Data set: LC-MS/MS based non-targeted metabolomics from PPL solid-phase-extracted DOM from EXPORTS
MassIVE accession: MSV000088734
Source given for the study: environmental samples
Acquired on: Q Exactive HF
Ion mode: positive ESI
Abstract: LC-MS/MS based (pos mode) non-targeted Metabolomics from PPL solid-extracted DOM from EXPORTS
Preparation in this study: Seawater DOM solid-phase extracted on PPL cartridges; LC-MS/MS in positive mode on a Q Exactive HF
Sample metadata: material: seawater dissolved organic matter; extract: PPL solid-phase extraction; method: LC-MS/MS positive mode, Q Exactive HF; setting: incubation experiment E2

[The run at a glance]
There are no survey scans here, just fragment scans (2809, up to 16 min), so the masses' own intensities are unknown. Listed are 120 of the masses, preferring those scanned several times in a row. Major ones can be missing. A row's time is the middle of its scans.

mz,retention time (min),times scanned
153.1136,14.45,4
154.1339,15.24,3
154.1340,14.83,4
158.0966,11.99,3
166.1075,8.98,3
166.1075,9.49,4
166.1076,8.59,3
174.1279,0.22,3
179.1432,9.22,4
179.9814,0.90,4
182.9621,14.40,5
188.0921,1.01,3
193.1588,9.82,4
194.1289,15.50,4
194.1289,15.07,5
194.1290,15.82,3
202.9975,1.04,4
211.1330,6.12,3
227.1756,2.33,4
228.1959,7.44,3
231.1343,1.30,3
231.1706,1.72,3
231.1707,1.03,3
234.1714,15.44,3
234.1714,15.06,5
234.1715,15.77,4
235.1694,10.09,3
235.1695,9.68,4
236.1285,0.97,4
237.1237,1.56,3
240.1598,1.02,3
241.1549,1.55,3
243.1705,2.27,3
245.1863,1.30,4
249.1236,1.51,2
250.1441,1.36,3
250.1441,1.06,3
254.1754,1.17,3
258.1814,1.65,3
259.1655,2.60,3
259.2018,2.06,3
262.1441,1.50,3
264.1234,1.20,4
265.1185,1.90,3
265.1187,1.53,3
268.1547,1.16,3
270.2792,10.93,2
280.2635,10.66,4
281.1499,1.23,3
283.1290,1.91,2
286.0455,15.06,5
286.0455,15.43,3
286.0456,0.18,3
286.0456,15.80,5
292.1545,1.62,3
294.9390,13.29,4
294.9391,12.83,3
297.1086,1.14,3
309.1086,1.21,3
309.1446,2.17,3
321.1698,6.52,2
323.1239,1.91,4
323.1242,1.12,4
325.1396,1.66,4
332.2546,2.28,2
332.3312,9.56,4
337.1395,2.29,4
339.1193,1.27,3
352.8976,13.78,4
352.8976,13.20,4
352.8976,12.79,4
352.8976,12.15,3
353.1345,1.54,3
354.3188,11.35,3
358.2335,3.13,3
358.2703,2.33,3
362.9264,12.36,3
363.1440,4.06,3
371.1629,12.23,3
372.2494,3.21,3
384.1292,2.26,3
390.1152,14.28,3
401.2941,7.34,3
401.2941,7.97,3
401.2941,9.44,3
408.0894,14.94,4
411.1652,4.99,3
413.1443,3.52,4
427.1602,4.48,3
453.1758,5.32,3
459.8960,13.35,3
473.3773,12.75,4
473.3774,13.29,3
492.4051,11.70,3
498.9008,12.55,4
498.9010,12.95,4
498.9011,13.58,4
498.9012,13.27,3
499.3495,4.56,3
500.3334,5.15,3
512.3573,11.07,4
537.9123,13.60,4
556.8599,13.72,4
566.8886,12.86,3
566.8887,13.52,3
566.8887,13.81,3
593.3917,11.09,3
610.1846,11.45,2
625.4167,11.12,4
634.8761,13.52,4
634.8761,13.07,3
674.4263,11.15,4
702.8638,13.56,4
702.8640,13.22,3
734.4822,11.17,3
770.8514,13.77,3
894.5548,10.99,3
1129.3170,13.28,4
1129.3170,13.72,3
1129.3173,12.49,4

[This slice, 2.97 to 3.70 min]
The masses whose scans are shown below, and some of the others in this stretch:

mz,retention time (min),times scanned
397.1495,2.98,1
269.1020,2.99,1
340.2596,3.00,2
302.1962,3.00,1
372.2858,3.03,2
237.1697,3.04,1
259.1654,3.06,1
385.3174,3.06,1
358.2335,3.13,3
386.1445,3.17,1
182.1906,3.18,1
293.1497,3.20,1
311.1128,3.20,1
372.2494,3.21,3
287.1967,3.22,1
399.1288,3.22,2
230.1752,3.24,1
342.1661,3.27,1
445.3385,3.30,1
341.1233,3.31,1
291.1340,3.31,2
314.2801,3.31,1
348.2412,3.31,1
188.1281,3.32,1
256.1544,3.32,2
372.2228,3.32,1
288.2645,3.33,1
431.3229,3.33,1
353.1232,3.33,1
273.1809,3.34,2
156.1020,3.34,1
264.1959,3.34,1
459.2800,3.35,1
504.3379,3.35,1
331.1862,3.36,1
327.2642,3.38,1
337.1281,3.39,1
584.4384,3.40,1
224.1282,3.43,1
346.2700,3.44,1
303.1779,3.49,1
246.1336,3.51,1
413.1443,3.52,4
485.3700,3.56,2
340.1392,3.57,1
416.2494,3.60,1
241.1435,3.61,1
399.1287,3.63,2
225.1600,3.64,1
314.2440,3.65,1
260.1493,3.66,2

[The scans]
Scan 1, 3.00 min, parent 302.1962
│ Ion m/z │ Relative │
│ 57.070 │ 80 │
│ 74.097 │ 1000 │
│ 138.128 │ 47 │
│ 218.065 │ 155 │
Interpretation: Tentative composition C15H28NO5+.
Peak formulas, by exact mass: 138.128 = C9H16N+; 74.097 = C4H12N+; 57.070 = C4H9+

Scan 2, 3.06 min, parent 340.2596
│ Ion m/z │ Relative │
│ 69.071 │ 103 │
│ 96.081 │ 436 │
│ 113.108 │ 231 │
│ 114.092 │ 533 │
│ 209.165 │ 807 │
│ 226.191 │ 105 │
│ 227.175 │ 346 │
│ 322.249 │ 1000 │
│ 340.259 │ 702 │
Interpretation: Composition C18H34N3O3+; not identified further. Class: Lactams.
Peak formulas, by exact mass: 340.259 = C18H34N3O3+ (precursor); 227.175 = C12H23N2O2+; 226.191 = C12H24N3O+; 209.165 = C12H21N2O+; 114.092 = C6H12NO+; 113.108 = C6H13N2+; 96.081 = C6H10N+; 69.071 = C5H9+

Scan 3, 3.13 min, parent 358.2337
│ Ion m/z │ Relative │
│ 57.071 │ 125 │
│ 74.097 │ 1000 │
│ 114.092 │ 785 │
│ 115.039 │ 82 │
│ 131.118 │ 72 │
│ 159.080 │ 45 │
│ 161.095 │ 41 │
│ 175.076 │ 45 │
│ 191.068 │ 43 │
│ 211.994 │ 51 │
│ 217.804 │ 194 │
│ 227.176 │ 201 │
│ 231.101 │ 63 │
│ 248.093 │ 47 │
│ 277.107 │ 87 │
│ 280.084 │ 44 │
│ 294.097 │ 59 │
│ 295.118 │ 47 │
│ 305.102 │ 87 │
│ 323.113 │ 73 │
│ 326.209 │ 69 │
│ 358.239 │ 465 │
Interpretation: Small ions: 115.039 C5H7O3+, 114.092 C6H12NO+, 74.097 C4H12N+, 57.071 C4H9+. Ranked ion formulas (unconfirmed): C17H32N3O5+, score 0.40. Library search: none.

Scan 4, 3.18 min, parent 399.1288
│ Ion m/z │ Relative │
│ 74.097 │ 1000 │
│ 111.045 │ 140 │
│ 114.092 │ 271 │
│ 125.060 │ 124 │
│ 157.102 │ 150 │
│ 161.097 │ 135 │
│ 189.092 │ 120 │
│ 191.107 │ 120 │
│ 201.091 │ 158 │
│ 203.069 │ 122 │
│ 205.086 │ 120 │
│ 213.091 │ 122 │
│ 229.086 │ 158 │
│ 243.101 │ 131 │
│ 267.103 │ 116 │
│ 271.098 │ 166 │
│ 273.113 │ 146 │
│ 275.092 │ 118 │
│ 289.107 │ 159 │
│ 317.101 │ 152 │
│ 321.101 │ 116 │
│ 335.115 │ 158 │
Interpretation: Likely formula C18H22O10 ([M+H]+, ion C18H23O10+).
Peak formulas, by exact mass: 289.107 = C16H17O5+; 275.092 = C15H15O5+; 273.113 = C16H17O4+; 271.098 = C16H15O4+; 267.103 = C17H15O3+; 229.086 = C14H13O3+; 213.091 = C14H13O2+; 205.086 = C12H13O3+; 201.091 = C13H13O2+; 191.107 = C12H15O2+; 189.092 = C12H13O2+; 161.097 = C11H13O+; 157.102 = C12H13+; 125.060 = C7H9O2+; 111.045 = C6H7O2+

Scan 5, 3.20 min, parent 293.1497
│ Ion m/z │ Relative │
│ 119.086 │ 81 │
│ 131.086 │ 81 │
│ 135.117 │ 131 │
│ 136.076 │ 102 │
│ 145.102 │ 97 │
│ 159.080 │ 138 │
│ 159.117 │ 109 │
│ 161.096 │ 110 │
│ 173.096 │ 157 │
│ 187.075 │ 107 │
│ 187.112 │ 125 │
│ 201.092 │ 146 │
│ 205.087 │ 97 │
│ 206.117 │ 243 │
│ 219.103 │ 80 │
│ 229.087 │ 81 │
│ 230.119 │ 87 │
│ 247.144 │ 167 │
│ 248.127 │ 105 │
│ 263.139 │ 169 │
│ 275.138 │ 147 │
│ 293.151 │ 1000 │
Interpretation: Tentative composition C15H21N2O4+. A better scan would help confirm this.
Peak formulas, by exact mass: 293.151 = C15H21N2O4+ (precursor); 247.144 = C14H19N2O2+ (loss of CH2O2); 230.119 = C14H16NO2+ (loss of CH5NO2); 229.087 = C14H13O3+; 219.103 = C13H15O3+ (loss of C2H6N2O); 206.117 = C12H16NO2+ (loss of C3H5NO2); 205.087 = C12H13O3+ (loss of C3H8N2O); 201.092 = C13H13O2+ (loss of C2H8N2O2); 187.112 = C13H15O+; 187.075 = C12H11O2+; 173.096 = C12H13O+; 159.117 = C12H15+; 159.080 = C11H11O+; 145.102 = C11H13+; 136.076 = C8H10NO+; 135.117 = C10H15+; 131.086 = C10H11+; 119.086 = C9H11+

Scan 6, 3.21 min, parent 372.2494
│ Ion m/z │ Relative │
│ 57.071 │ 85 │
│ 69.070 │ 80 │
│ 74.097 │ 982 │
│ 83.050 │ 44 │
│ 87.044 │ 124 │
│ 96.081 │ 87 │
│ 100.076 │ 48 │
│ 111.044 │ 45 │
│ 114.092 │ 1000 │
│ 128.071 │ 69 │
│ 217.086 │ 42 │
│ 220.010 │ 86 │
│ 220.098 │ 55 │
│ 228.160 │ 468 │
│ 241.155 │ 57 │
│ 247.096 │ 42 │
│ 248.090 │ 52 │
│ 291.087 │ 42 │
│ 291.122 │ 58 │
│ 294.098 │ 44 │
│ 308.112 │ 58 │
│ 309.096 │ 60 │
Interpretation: Likely formula C18H33N3O5 ([M+H]+, ion C18H34N3O5+).
Peak formulas, by exact mass: 241.155 = C12H21N2O3+; 228.160 = C12H22NO3+; 128.071 = C6H10NO2+; 114.092 = C6H12NO+; 111.044 = C6H7O2+; 100.076 = C5H10NO+; 96.081 = C6H10N+; 87.044 = C4H7O2+; 83.050 = C5H7O+; 74.097 = C4H12N+; 69.070 = C5H9+; 57.071 = C4H9+

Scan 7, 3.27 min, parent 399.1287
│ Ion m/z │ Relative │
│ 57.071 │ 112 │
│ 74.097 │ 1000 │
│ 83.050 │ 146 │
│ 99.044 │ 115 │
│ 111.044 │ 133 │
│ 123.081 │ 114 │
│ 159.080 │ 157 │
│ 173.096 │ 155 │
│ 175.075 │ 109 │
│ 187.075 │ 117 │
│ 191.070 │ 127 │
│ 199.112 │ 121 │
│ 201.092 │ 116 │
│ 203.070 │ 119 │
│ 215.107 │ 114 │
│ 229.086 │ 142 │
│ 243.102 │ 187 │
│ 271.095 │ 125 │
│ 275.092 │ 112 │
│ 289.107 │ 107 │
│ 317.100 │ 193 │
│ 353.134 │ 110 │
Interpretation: Likely formula C18H22O10 ([M+H]+, ion C18H23O10+).
Peak formulas, by exact mass: 275.092 = C15H15O5+; 243.102 = C15H15O3+; 215.107 = C14H15O2+; 203.070 = C12H11O3+; 201.092 = C13H13O2+; 199.112 = C14H15O+; 191.070 = C11H11O3+; 187.075 = C12H11O2+; 175.075 = C11H11O2+; 173.096 = C12H13O+; 159.080 = C11H11O+; 123.081 = C8H11O+; 111.044 = C6H7O2+; 99.044 = C5H7O2+; 83.050 = C5H7O+; 57.071 = C4H9+

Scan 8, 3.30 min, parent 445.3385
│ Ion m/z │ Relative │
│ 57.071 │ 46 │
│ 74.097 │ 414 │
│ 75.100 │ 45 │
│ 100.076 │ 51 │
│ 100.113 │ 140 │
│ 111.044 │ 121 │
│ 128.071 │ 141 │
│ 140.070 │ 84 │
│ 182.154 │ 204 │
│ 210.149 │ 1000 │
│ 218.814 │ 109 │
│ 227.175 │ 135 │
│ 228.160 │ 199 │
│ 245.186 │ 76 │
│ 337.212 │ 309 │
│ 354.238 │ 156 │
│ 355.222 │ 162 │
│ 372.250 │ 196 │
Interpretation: Small ions: 128.071 C6H10NO2+, 111.044 C6H7O2+, 100.113 C6H14N+, 100.076 C5H10NO+, 74.097 C4H12N+. Formula: undetermined. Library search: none.

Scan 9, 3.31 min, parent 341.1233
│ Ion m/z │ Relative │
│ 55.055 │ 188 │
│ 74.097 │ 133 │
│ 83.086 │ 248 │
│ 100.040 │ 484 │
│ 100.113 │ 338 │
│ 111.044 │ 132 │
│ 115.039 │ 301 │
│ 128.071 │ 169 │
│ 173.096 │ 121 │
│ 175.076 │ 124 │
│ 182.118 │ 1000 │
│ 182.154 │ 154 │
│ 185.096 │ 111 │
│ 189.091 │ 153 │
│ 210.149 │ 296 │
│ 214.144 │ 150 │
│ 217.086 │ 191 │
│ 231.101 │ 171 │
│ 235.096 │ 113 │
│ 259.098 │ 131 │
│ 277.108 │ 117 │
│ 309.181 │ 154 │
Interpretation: Composition C16H21O8+; not identified further. A better scan would help confirm this. Much of the strong signal is not assigned to this ion.

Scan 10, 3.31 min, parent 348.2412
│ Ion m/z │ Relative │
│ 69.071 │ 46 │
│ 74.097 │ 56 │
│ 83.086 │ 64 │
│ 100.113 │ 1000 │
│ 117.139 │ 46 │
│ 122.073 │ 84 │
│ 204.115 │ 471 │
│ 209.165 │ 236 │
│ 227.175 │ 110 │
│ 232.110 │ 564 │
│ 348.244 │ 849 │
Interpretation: Tentative composition C17H35ClN3O2+.
Candidates for C17H34ClN3O2 [M+H]+, with the chance of each: NCCCCCCNC(=O)CCCCC(=O)NCCCCCCl (in silico) (0.17); something else (0.83)
Peak formulas, by exact mass: 348.244 = C17H35ClN3O2+ (precursor); 232.110 = C11H19ClNO2+; 227.175 = C12H23N2O2+; 204.115 = C10H19ClNO+; 122.073 = C5H13ClN+; 117.139 = C6H17N2+; 100.113 = C6H14N+; 83.086 = C6H11+; 74.097 = C4H12N+; 69.071 = C5H9+

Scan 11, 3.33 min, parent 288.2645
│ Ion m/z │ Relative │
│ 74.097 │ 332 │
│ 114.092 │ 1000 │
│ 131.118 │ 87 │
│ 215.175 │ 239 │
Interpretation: Ranked ion formulas (unconfirmed): C15H34N3O2+, score 0.78. The first would be C15H33N3O2 as [M+H]+. Under C15H34N3O2+: assigned ions: 215.175 C11H23N2O2+, 131.118 C6H15N2O+, 114.092 C6H12NO+, 74.097 C4H12N+. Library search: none.

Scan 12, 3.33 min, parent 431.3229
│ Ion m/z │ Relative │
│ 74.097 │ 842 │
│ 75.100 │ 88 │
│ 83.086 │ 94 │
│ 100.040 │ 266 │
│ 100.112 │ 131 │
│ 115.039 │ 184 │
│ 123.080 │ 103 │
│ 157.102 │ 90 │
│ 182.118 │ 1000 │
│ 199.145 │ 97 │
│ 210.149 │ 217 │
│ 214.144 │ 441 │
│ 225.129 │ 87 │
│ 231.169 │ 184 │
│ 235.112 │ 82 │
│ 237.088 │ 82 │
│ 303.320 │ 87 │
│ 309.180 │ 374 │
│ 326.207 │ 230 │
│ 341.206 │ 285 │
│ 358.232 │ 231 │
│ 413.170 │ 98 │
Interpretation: Small ions: 157.102 C12H13+, 115.039 C5H7O3+, 100.112 C6H14N+, 100.040 C4H6NO2+, 83.086 C6H11+, 74.097 C4H12N+. Ranked ion formulas (unconfirmed): C21H43N4O5+, score 0.15. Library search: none.

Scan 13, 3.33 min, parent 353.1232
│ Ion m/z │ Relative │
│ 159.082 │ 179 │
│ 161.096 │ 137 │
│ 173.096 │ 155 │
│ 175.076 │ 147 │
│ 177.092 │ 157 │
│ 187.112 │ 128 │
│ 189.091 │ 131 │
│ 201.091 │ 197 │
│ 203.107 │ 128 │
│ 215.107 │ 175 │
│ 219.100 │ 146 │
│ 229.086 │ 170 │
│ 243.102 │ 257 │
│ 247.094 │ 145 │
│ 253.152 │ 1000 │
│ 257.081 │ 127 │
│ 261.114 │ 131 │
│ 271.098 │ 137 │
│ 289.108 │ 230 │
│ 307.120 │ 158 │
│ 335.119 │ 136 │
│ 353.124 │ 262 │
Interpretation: Likely formula C17H20O8 ([M+H]+, ion C17H21O8+).
Peak formulas, by exact mass: 353.124 = C17H21O8+ (precursor); 289.108 = C16H17O5+ (loss of CH2O2 + H2O); 271.098 = C16H15O4+; 261.114 = C15H17O4+ (loss of C2H4O4); 257.081 = C15H13O4+; 243.102 = C15H15O3+; 229.086 = C14H13O3+; 215.107 = C14H15O2+; 203.107 = C13H15O2+; 201.091 = C13H13O2+; 189.091 = C12H13O2+; 187.112 = C13H15O+; 177.092 = C11H13O2+; 175.076 = C11H11O2+; 173.096 = C12H13O+; 161.096 = C11H13O+; 159.082 = C11H11O+

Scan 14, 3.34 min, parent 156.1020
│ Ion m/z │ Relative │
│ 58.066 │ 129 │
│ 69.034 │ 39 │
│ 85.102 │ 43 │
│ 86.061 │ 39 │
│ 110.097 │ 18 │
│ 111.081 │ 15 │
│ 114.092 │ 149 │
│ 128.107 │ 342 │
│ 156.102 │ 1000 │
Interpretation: Likely formula C8H13NO2 ([M+H]+, ion C8H14NO2+).
Candidates for C8H13NO2 [M+H]+, with the chance of each: 3,3,4,4-tetramethylpyrrolidine-2,5-dione, CC1(C)C(=O)NC(=O)C1(C)C (0.12); 3-methyl-4-propan-2-ylpyrrolidine-2,5-dione, CC(C)C1C(=O)NC(=O)C1C (0.03); something else (0.85)
Peak formulas, by exact mass: 156.102 = C8H14NO2+ (precursor); 128.107 = C7H14NO+ (loss of CO); 114.092 = C6H12NO+ (loss of C2H2O); 111.081 = C7H11O+ (loss of CH3NO); 110.097 = C7H12N+ (loss of CH2O2); 86.061 = C4H8NO+ (loss of C4H6O); 85.102 = C6H13+ (loss of C2HNO2); 69.034 = C4H5O+ (loss of C4H9NO); 58.066 = C3H8N+ (loss of C5H6O2)

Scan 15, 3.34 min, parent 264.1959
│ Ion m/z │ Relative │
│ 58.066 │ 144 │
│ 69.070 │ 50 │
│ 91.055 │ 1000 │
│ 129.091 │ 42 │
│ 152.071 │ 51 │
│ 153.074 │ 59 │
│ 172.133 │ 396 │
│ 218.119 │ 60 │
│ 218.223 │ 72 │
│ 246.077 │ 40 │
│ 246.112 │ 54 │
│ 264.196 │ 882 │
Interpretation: Likely formula C16H26NO2 ([M]+, ion C16H26NO2+).
Candidates, with the chance of each: COC(=O)CCCCC[N+](C)(C)Cc1ccccc1 as [M]+ (in silico) (0.21); methyl 6-[benzyl(ethyl)amino]hexanoate, CCN(CCCCCC(=O)OC)Cc1ccccc1 as [M+H]+ (0.09); something else (0.70)
Peak formulas, by exact mass: 264.196 = C16H26NO2+ (precursor); 172.133 = C9H18NO2+ (loss of C7H8); 152.071 = C8H10NO2+; 129.091 = C7H13O2+; 91.055 = C7H7+; 69.070 = C5H9+; 58.066 = C3H8N+

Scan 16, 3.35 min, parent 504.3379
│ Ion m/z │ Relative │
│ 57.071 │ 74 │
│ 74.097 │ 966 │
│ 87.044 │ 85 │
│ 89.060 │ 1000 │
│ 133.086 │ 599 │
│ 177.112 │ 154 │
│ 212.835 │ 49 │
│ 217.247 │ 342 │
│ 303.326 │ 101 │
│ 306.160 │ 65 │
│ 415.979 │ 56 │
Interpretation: Composition C22H50NO11+; not identified further. Class: Organooxygen compounds. A better scan would help confirm this.
Peak formulas, by exact mass: 177.112 = C8H17O4+; 133.086 = C6H13O3+; 89.060 = C4H9O2+; 87.044 = C4H7O2+; 57.071 = C4H9+

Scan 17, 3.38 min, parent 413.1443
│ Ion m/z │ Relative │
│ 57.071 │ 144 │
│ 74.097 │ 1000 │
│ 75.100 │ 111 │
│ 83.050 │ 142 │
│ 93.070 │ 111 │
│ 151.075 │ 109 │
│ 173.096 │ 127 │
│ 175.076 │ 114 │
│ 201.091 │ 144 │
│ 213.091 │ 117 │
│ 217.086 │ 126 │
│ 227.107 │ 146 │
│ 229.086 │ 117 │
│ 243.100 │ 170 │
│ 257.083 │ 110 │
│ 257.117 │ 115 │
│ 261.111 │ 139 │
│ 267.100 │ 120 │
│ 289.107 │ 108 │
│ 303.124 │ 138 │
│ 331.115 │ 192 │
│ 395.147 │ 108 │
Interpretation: Likely formula C19H24O10 ([M+H]+, ion C19H25O10+). A better scan would help confirm this.
Peak formulas, by exact mass: 303.124 = C17H19O5+; 289.107 = C16H17O5+; 257.117 = C16H17O3+; 229.086 = C14H13O3+; 227.107 = C15H15O2+; 217.086 = C13H13O3+; 213.091 = C14H13O2+; 201.091 = C13H13O2+; 175.076 = C11H11O2+; 173.096 = C12H13O+; 151.075 = C9H11O2+; 93.070 = C7H9+; 83.050 = C5H7O+; 57.071 = C4H9+

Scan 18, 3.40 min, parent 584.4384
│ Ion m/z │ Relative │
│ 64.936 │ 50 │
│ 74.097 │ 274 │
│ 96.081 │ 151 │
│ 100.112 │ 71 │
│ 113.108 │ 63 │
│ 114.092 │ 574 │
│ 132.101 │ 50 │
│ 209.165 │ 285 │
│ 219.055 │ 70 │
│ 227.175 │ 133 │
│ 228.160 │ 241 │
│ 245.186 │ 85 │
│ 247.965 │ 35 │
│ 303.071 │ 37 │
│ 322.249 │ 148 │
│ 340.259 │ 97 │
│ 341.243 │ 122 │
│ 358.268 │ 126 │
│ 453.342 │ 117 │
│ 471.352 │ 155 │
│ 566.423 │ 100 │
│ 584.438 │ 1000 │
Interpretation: Likely NCCCCCC(=O)NCCCCCC(=O)NCCCCCC(=O)NCCCCCC(=O)NCCCCCC(=O)O (C30H57N5O6, [M+H]+).
Candidates for C30H57N5O6 [M+H]+, with the chance of each: NCCCCCC(=O)NCCCCCC(=O)NCCCCCC(=O)NCCCCCC(=O)NCCCCCC(=O)O (0.78); something else (0.22)
Peak formulas, by exact mass: 584.438 = C30H58N5O6+ (precursor); 341.243 = C16H31N5O3+•; 245.186 = C12H25N2O3+ (piece *NCCCCCC(=O)NCCCCCC(=O)O); 228.160 = C12H22NO3+ (piece *CCCCCC(=O)NCCCCCC(=O)O); 209.165 = C12H21N2O+; 114.092 = C6H12NO+ (piece *C(=O)CCCCCN); 113.108 = C6H13N2+; 100.112 = C6H14N+; 96.081 = C6H10N+; 74.097 = C4H12N+ (piece *CCCCN)

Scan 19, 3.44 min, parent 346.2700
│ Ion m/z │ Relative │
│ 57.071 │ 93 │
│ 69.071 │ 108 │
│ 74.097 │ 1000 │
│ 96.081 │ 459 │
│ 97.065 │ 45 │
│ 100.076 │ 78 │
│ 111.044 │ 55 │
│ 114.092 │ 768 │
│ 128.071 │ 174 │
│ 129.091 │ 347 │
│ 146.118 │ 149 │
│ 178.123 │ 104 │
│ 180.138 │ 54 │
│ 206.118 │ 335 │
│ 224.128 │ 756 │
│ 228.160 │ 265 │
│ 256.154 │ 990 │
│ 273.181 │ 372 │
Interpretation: Tentative composition C17H36N3O4+. A better scan would help confirm this.
Peak formulas, by exact mass: 273.181 = C13H25N2O4+ (loss of C4H11N); 228.160 = C12H22NO3+; 180.138 = C11H18NO+; 178.123 = C11H16NO+; 146.118 = C7H16NO2+; 129.091 = C7H13O2+; 128.071 = C6H10NO2+; 114.092 = C6H12NO+; 111.044 = C6H7O2+; 100.076 = C5H10NO+; 97.065 = C6H9O+; 96.081 = C6H10N+; 74.097 = C4H12N+; 69.071 = C5H9+; 57.071 = C4H9+

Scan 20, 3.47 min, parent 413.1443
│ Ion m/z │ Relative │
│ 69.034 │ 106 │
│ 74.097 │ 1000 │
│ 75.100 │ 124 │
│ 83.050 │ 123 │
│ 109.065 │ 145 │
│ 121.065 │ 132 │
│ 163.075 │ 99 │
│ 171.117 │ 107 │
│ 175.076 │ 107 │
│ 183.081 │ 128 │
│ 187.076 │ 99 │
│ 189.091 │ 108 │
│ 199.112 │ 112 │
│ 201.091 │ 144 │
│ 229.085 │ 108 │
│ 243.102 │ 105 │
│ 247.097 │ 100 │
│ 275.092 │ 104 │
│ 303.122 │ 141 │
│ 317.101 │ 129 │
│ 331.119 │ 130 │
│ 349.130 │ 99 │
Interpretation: Tentative composition C19H25O10+.
Peak formulas, by exact mass: 331.119 = C18H19O6+; 275.092 = C15H15O5+; 247.097 = C14H15O4+; 243.102 = C15H15O3+; 201.091 = C13H13O2+; 199.112 = C14H15O+; 189.091 = C12H13O2+; 187.076 = C12H11O2+; 183.081 = C13H11O+; 175.076 = C11H11O2+; 171.117 = C13H15+; 163.075 = C10H11O2+; 121.065 = C8H9O+; 109.065 = C7H9O+; 83.050 = C5H7O+; 69.034 = C4H5O+

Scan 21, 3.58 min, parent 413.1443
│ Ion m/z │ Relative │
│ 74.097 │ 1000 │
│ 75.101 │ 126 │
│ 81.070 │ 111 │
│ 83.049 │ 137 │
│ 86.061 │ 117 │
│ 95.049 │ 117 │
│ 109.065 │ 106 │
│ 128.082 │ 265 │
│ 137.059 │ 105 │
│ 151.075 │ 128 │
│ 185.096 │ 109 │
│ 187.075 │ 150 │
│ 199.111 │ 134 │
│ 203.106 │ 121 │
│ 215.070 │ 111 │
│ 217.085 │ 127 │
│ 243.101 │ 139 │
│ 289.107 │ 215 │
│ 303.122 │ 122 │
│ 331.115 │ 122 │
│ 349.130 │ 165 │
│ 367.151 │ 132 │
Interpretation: Composition C19H25O10+; not identified further. A better scan would help confirm this.

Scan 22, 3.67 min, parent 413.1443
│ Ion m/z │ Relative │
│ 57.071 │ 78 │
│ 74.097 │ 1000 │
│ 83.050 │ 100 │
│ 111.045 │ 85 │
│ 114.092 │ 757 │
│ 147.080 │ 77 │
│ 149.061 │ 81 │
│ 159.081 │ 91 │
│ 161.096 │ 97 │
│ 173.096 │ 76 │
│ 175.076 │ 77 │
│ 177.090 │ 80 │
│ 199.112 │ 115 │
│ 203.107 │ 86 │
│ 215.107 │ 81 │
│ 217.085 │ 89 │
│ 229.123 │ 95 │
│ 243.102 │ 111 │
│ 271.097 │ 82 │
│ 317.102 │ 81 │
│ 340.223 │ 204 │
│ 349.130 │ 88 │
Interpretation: Likely formula C19H24O10 ([M+H]+, ion C19H25O10+). Much of the strong signal is not assigned to this ion.

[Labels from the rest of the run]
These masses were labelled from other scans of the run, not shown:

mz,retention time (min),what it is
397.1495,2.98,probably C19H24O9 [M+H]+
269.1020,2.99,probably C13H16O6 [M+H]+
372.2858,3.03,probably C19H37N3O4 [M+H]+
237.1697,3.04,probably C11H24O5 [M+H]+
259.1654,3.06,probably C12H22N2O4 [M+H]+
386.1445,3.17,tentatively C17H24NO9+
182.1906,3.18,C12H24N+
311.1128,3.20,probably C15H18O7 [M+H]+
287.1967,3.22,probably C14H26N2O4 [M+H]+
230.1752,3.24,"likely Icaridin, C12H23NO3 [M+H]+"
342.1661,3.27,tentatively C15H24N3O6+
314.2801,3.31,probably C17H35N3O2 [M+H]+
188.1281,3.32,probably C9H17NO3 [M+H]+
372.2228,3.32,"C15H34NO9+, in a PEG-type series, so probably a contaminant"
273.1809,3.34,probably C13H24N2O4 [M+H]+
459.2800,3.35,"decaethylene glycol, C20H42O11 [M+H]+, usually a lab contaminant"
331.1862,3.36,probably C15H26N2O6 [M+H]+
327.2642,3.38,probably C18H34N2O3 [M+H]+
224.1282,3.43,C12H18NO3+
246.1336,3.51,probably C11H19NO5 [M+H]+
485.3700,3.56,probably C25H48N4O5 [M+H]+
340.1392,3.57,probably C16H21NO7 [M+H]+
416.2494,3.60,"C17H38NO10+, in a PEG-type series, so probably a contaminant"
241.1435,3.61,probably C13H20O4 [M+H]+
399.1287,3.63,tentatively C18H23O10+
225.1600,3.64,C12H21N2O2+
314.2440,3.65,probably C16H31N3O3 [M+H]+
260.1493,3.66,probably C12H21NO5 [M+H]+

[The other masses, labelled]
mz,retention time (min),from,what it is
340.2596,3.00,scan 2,C18H34N3O3+
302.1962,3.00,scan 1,tentatively C15H28NO5+
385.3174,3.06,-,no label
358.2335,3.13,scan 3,no label
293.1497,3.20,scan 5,tentatively C15H21N2O4+
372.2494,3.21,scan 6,probably C18H33N3O5 [M+H]+
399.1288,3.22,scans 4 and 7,probably C18H22O10 [M+H]+
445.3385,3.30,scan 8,no label
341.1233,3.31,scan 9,probably C16H21O8+ (the spectrum may be mixed)
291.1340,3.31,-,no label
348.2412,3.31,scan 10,tentatively C17H35ClN3O2+
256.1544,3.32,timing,probably [M+H-NH3]+ of the molecule that gives 273.1809 (C13H24N2O4)
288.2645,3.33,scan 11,no label
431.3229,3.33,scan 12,no label
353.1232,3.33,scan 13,probably C17H20O8 [M+H]+
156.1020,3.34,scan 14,probably C8H13NO2 [M+H]+
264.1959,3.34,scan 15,probably C16H26NO2 [M]+
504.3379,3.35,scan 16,"probably C22H50NO11+, in a PEG-type series, so probably a contaminant"
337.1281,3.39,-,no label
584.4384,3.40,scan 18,"likely NCCCCCC(=O)NCCCCCC(=O)NCCCCCC(=O)NCCCCCC(=O)NCCCCCC(=O)O, C30H57N5O6 [M+H]+, usually a lab contaminant"
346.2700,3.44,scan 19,tentatively C17H36N3O4+
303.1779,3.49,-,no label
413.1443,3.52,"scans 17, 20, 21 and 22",probably C19H24O10 [M+H]+

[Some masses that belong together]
- At 3.34 min, 2 masses probably come from one molecule, C13H24N2O4: 273.1809 [M+H]+ and 256.1544 [M+H-NH3]+.